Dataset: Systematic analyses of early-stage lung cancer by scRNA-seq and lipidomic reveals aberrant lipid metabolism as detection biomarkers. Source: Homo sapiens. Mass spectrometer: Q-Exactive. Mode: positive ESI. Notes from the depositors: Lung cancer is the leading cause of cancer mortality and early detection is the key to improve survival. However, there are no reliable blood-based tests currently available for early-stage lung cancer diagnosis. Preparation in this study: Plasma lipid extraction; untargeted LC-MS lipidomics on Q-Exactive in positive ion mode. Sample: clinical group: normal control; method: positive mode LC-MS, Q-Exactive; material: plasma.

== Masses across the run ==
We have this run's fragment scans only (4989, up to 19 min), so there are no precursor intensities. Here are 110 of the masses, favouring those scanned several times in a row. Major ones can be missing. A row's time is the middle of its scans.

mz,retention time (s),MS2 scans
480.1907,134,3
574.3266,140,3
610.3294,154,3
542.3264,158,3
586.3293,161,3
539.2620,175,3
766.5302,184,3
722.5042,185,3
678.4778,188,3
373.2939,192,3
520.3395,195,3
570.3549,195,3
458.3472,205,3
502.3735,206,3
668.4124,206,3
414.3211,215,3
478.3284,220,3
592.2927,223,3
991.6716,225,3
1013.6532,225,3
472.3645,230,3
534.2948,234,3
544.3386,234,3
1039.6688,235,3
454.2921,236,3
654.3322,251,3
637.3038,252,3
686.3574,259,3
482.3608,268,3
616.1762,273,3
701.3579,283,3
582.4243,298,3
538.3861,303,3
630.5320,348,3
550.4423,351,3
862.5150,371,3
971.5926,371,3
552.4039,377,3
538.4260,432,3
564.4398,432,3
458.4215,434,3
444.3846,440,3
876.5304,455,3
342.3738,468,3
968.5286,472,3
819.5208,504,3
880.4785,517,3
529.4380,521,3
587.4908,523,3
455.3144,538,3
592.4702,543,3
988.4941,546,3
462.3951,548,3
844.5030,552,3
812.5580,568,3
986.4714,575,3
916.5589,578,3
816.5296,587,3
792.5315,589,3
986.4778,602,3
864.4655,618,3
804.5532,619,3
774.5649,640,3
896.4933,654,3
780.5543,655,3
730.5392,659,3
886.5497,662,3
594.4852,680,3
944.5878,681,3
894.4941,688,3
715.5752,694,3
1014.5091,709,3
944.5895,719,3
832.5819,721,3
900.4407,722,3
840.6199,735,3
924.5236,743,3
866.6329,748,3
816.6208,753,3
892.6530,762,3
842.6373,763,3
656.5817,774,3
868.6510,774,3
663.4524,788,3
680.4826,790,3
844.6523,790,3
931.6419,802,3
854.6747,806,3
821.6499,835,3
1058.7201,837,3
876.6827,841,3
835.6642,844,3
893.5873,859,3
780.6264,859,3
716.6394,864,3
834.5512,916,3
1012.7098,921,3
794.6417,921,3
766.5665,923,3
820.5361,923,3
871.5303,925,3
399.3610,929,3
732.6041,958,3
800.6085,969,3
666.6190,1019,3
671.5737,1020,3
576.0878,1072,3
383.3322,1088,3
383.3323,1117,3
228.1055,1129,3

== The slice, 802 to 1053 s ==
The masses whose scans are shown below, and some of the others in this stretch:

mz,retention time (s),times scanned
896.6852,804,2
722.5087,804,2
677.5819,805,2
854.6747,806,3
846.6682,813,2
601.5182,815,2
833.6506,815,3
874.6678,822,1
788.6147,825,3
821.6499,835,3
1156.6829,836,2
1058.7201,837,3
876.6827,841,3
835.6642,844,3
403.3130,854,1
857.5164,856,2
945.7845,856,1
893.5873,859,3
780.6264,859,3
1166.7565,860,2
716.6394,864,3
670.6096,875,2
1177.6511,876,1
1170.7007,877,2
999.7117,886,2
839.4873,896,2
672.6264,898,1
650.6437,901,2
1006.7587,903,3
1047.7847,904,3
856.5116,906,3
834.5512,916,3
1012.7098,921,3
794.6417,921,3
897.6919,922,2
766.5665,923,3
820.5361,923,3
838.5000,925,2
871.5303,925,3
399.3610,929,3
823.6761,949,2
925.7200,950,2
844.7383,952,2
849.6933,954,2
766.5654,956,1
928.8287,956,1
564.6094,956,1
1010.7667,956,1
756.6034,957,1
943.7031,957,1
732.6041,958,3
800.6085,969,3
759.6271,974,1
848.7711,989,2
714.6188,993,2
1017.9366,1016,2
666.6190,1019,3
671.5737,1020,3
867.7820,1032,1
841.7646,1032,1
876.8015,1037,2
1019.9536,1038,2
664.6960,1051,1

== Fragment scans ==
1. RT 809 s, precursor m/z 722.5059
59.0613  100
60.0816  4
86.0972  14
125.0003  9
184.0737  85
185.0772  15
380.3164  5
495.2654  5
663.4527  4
Low-mass fragments fit 86.0972 C5H12N+, 59.0613 C2H7N2+.

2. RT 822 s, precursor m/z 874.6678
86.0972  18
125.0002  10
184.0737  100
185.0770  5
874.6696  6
Likely formula C52H92NO7P ([M+H]+, ion C52H93NO7P+). A better scan would help confirm this.
Assigned peaks:
- m/z 86.0972 C5H12N+
- m/z 125.0002 C2H6O4P+
- m/z 874.6696 C52H93NO7P+ precursor

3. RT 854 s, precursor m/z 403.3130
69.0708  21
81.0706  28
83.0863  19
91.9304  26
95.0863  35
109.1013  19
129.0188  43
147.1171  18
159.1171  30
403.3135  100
Low-mass fragments fit 95.0863 C7H11+, 83.0863 C6H11+, 81.0706 C6H9+, 69.0708 C5H9+.

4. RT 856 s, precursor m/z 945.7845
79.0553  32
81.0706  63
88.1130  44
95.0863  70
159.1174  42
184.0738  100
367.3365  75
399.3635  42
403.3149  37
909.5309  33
Low-mass fragments fit 95.0863 C7H11+, 88.1130 C5H14N+, 81.0706 C6H9+, 79.0553 C6H7+.

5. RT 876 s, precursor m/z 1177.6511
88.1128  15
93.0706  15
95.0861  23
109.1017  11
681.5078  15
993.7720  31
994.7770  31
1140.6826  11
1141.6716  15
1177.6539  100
Low-mass fragments fit 109.1017 C8H13+, 95.0861 C7H11+, 93.0706 C7H9+, 88.1128 C5H14N+.

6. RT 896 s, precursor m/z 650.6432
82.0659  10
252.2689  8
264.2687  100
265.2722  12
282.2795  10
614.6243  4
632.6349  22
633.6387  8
[M+H]+ of Cer 18:1;O2/24:0, C42H83NO3 (rule-based lipid annotation).
Assigned peaks:
- m/z 82.0659 C5H8N+
- m/z 252.2689 C17H34N+
- m/z 264.2687 C18H34N+
- m/z 282.2795 C18H36NO+
- m/z 614.6243 C42H80NO+
- m/z 632.6349 C42H82NO2+

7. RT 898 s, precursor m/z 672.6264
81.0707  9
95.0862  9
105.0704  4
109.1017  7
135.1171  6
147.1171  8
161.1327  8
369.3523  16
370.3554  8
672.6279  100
Comes out with scan 6, and the two masses fit one molecule, C42H83NO3, as [M+H]+ there and [M+Na]+ here. Without that clue: Low-mass fragments fit 109.1017 C8H13+, 105.0704 C8H9+, 95.0862 C7H11+, 81.0707 C6H9+. Candidate ion formulas, none certain: C44H82NO3+, score 0.37.

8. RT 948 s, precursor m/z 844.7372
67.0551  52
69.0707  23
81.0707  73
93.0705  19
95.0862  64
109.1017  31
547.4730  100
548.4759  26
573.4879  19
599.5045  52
triacylglycerol; TG 50:4; C53H94O6; [M+NH4]+.
Assigned peaks:
- m/z 67.0551 C5H7+
- m/z 69.0707 C5H9+
- m/z 81.0707 C6H9+
- m/z 93.0705 C7H9+
- m/z 95.0862 C7H11+
- m/z 109.1017 C8H13+
- m/z 547.4730 C35H63O4+
- m/z 573.4879 C37H65O4+
- m/z 599.5045 C39H67O4+

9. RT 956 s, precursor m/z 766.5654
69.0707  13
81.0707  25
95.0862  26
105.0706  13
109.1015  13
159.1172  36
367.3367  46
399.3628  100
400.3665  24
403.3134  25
Low-mass fragments fit 105.0706 C8H9+, 95.0862 C7H11+, 81.0707 C6H9+, 69.0707 C5H9+.

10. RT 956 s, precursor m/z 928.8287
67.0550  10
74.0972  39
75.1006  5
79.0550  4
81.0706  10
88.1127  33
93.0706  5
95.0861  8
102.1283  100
Best ion formula, uncertain: C59H110NO6+.
Assigned peaks:
- m/z 67.0550 C5H7+
- m/z 79.0550 C6H7+
- m/z 81.0706 C6H9+
- m/z 93.0706 C7H9+
- m/z 95.0861 C7H11+

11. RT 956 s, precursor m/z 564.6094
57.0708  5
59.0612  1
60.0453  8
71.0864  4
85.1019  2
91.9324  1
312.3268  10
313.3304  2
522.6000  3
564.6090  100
[M+H]+ of C38H77NO; a weak lead is N,N-dioctadecylacetamide, CCCCCCCCCCCCCCCCCCN(CCCCCCCCCCCCCCCCCC)C(C)=O or something close to it. Class: Carboxylic acids and derivatives.
Assigned peaks:
- m/z 57.0708 C4H9+
- m/z 60.0453 C2H6NO+
- m/z 71.0864 C5H11+
- m/z 85.1019 C6H13+
- m/z 312.3268 C20H42NO+
- m/z 522.6000 C36H76N+
- m/z 564.6090 C38H78NO+ precursor

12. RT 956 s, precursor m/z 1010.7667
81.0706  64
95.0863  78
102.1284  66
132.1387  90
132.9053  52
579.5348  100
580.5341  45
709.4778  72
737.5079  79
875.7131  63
Best ion formula, uncertain: C63H105KNO6+. This ion alone may not settle the call.
Assigned peaks:
- m/z 81.0706 C6H9+
- m/z 95.0863 C7H11+
- m/z 102.1284 C6H16N+
- m/z 132.1387 C7H18NO+
- m/z 580.5341 C36H70NO4+
- m/z 709.4778 C42H70KO6+

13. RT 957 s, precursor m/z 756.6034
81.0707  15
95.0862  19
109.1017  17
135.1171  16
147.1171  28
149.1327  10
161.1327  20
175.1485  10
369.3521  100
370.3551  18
Low-mass fragments fit 109.1017 C8H13+, 95.0862 C7H11+, 81.0707 C6H9+. Candidate ion formulas, none certain: C43H82NO9+, score 0.10.

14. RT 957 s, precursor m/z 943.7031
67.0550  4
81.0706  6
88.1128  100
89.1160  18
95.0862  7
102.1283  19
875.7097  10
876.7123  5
Low-mass fragments fit 102.1283 C6H16N+, 95.0862 C7H11+, 88.1128 C5H14N+, 81.0706 C6H9+.

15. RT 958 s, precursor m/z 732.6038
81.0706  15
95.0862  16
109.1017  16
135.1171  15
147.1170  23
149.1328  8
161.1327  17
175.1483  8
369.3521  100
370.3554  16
Low-mass fragments fit 109.1017 C8H13+, 95.0862 C7H11+, 81.0706 C6H9+. Candidate ion formulas, none certain: C41H82NO9+, score 0.12.

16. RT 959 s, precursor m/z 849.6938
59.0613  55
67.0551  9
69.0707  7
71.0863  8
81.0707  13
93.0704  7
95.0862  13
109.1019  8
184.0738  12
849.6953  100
Elutes with scan 8, and together they fit one molecule, C53H94O6, as [M+NH4]+ there and [M+Na]+ here. That would make the ion C53H94NaO6+.
Assigned peaks:
- m/z 67.0551 C5H7+
- m/z 69.0707 C5H9+
- m/z 71.0863 C5H11+
- m/z 81.0707 C6H9+
- m/z 93.0704 C7H9+
- m/z 95.0862 C7H11+
- m/z 109.1019 C8H13+
- m/z 849.6953 C53H94NaO6+ precursor

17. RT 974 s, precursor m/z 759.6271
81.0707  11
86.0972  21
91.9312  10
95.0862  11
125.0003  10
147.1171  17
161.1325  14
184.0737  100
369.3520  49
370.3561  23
Low-mass fragments fit 95.0862 C7H11+, 86.0972 C5H12N+, 81.0707 C6H9+.

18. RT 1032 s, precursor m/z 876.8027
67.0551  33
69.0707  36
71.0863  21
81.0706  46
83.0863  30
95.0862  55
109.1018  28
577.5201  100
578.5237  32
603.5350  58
[M+NH4]+ of TG 52:2, C55H102O6 (rule-based lipid annotation).
Assigned peaks:
- m/z 67.0551 C5H7+
- m/z 69.0707 C5H9+
- m/z 71.0863 C5H11+
- m/z 81.0706 C6H9+
- m/z 83.0863 C6H11+
- m/z 95.0862 C7H11+
- m/z 109.1018 C8H13+
- m/z 577.5201 C37H69O4+
- m/z 603.5350 C39H71O4+

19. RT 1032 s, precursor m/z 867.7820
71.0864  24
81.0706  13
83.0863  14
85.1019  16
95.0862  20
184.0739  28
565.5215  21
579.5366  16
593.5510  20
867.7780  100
Low-mass fragments fit 95.0862 C7H11+, 85.1019 C6H13+, 83.0863 C6H11+, 81.0706 C6H9+, 71.0864 C5H11+.

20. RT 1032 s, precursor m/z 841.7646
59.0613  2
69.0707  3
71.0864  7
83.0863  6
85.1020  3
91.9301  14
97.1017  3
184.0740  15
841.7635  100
Comes out with scan 18, and together they fit one molecule, C55H102O6, as [M+NH4]+ there and [M+H-H2O]+ here. Without that clue: Low-mass fragments fit 97.1017 C7H13+, 85.1020 C6H13+, 83.0863 C6H11+, 71.0864 C5H11+, 69.0707 C5H9+, 59.0613 C2H7N2+.

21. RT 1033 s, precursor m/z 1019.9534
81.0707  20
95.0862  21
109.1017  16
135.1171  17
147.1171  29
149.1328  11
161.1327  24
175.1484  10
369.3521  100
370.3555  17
Low-mass fragments fit 109.1017 C8H13+, 95.0862 C7H11+, 81.0707 C6H9+.

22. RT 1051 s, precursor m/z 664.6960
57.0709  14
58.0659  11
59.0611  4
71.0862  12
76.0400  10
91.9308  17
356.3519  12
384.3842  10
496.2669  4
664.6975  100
Low-mass fragments fit 76.0400 C2H6NO2+, 71.0862 C5H11+, 59.0611 C2H7N2+, 58.0659 C3H8N+, 57.0709 C4H9+.

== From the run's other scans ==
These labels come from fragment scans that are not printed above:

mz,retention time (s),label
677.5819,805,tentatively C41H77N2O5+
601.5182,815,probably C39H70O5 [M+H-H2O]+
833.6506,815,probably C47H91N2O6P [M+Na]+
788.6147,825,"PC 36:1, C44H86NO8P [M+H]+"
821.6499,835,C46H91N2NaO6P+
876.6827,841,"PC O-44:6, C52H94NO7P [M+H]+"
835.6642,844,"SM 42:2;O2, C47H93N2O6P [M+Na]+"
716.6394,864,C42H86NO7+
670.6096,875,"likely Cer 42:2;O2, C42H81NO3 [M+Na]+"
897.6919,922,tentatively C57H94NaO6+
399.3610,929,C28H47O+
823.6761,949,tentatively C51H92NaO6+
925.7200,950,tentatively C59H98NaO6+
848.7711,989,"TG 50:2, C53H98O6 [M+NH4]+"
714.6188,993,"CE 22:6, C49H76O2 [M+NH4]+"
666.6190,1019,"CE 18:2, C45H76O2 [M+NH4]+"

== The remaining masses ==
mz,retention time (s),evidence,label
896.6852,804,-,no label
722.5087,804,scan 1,no label
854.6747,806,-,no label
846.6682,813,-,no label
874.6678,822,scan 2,probably C52H92NO7P [M+H]+
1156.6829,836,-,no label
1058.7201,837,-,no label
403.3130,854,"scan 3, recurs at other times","no label (perhaps background, or a peak's tail)"
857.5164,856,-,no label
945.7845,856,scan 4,no label
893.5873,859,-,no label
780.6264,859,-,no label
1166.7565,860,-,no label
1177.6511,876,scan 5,no label
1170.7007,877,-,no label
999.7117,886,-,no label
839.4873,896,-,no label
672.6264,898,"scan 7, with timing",probably [M+Na]+ of the molecule that gives 650.6437 (Cer 18:1;O2/24:0)
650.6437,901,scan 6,"Cer 18:1;O2/24:0, C42H83NO3 [M+H]+"
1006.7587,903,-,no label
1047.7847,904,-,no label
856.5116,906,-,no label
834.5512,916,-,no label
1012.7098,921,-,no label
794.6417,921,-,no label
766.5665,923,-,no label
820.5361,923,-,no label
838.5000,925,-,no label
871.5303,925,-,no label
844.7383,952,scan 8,"TG 50:4, C53H94O6 [M+NH4]+"
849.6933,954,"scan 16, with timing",probably [M+Na]+ of the molecule that gives 844.7383 (TG 50:4)
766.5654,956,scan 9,no label
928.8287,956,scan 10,tentatively C59H110NO6+
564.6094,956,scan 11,"tentatively N,N-dioctadecylacetamide or an isomer, C38H77NO [M+H]+"
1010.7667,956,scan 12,tentatively C63H105KNO6+
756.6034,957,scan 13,no label
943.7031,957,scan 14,no label
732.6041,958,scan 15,no label
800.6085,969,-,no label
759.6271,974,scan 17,no label
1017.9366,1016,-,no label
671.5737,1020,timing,probably [M+Na]+ of the molecule that gives 666.6190 (CE 18:2)
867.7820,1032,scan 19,no label
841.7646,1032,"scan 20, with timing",probably [M+H-H2O]+ of the molecule that gives 876.8015 (TG 52:2)
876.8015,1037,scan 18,"TG 52:2, C55H102O6 [M+NH4]+"
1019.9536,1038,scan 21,no label
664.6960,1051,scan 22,no label

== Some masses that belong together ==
- At 901 s, 2 masses probably come from one molecule, Cer 18:1;O2/24:0 (C42H83NO3): 650.6437 [M+H]+ and 672.6264 [M+Na]+.
- At 952 s, 2 masses probably come from one molecule, TG 50:4 (C53H94O6): 844.7383 [M+NH4]+ and 849.6933 [M+Na]+.
- At 1019 s, 2 masses probably come from one molecule, CE 18:2 (C45H76O2): 666.6190 [M+NH4]+ and 671.5737 [M+Na]+.
- At 1037 s, 2 masses probably come from one molecule, TG 52:2 (C55H102O6): 876.8015 [M+NH4]+ and 841.7646 [M+H-H2O]+.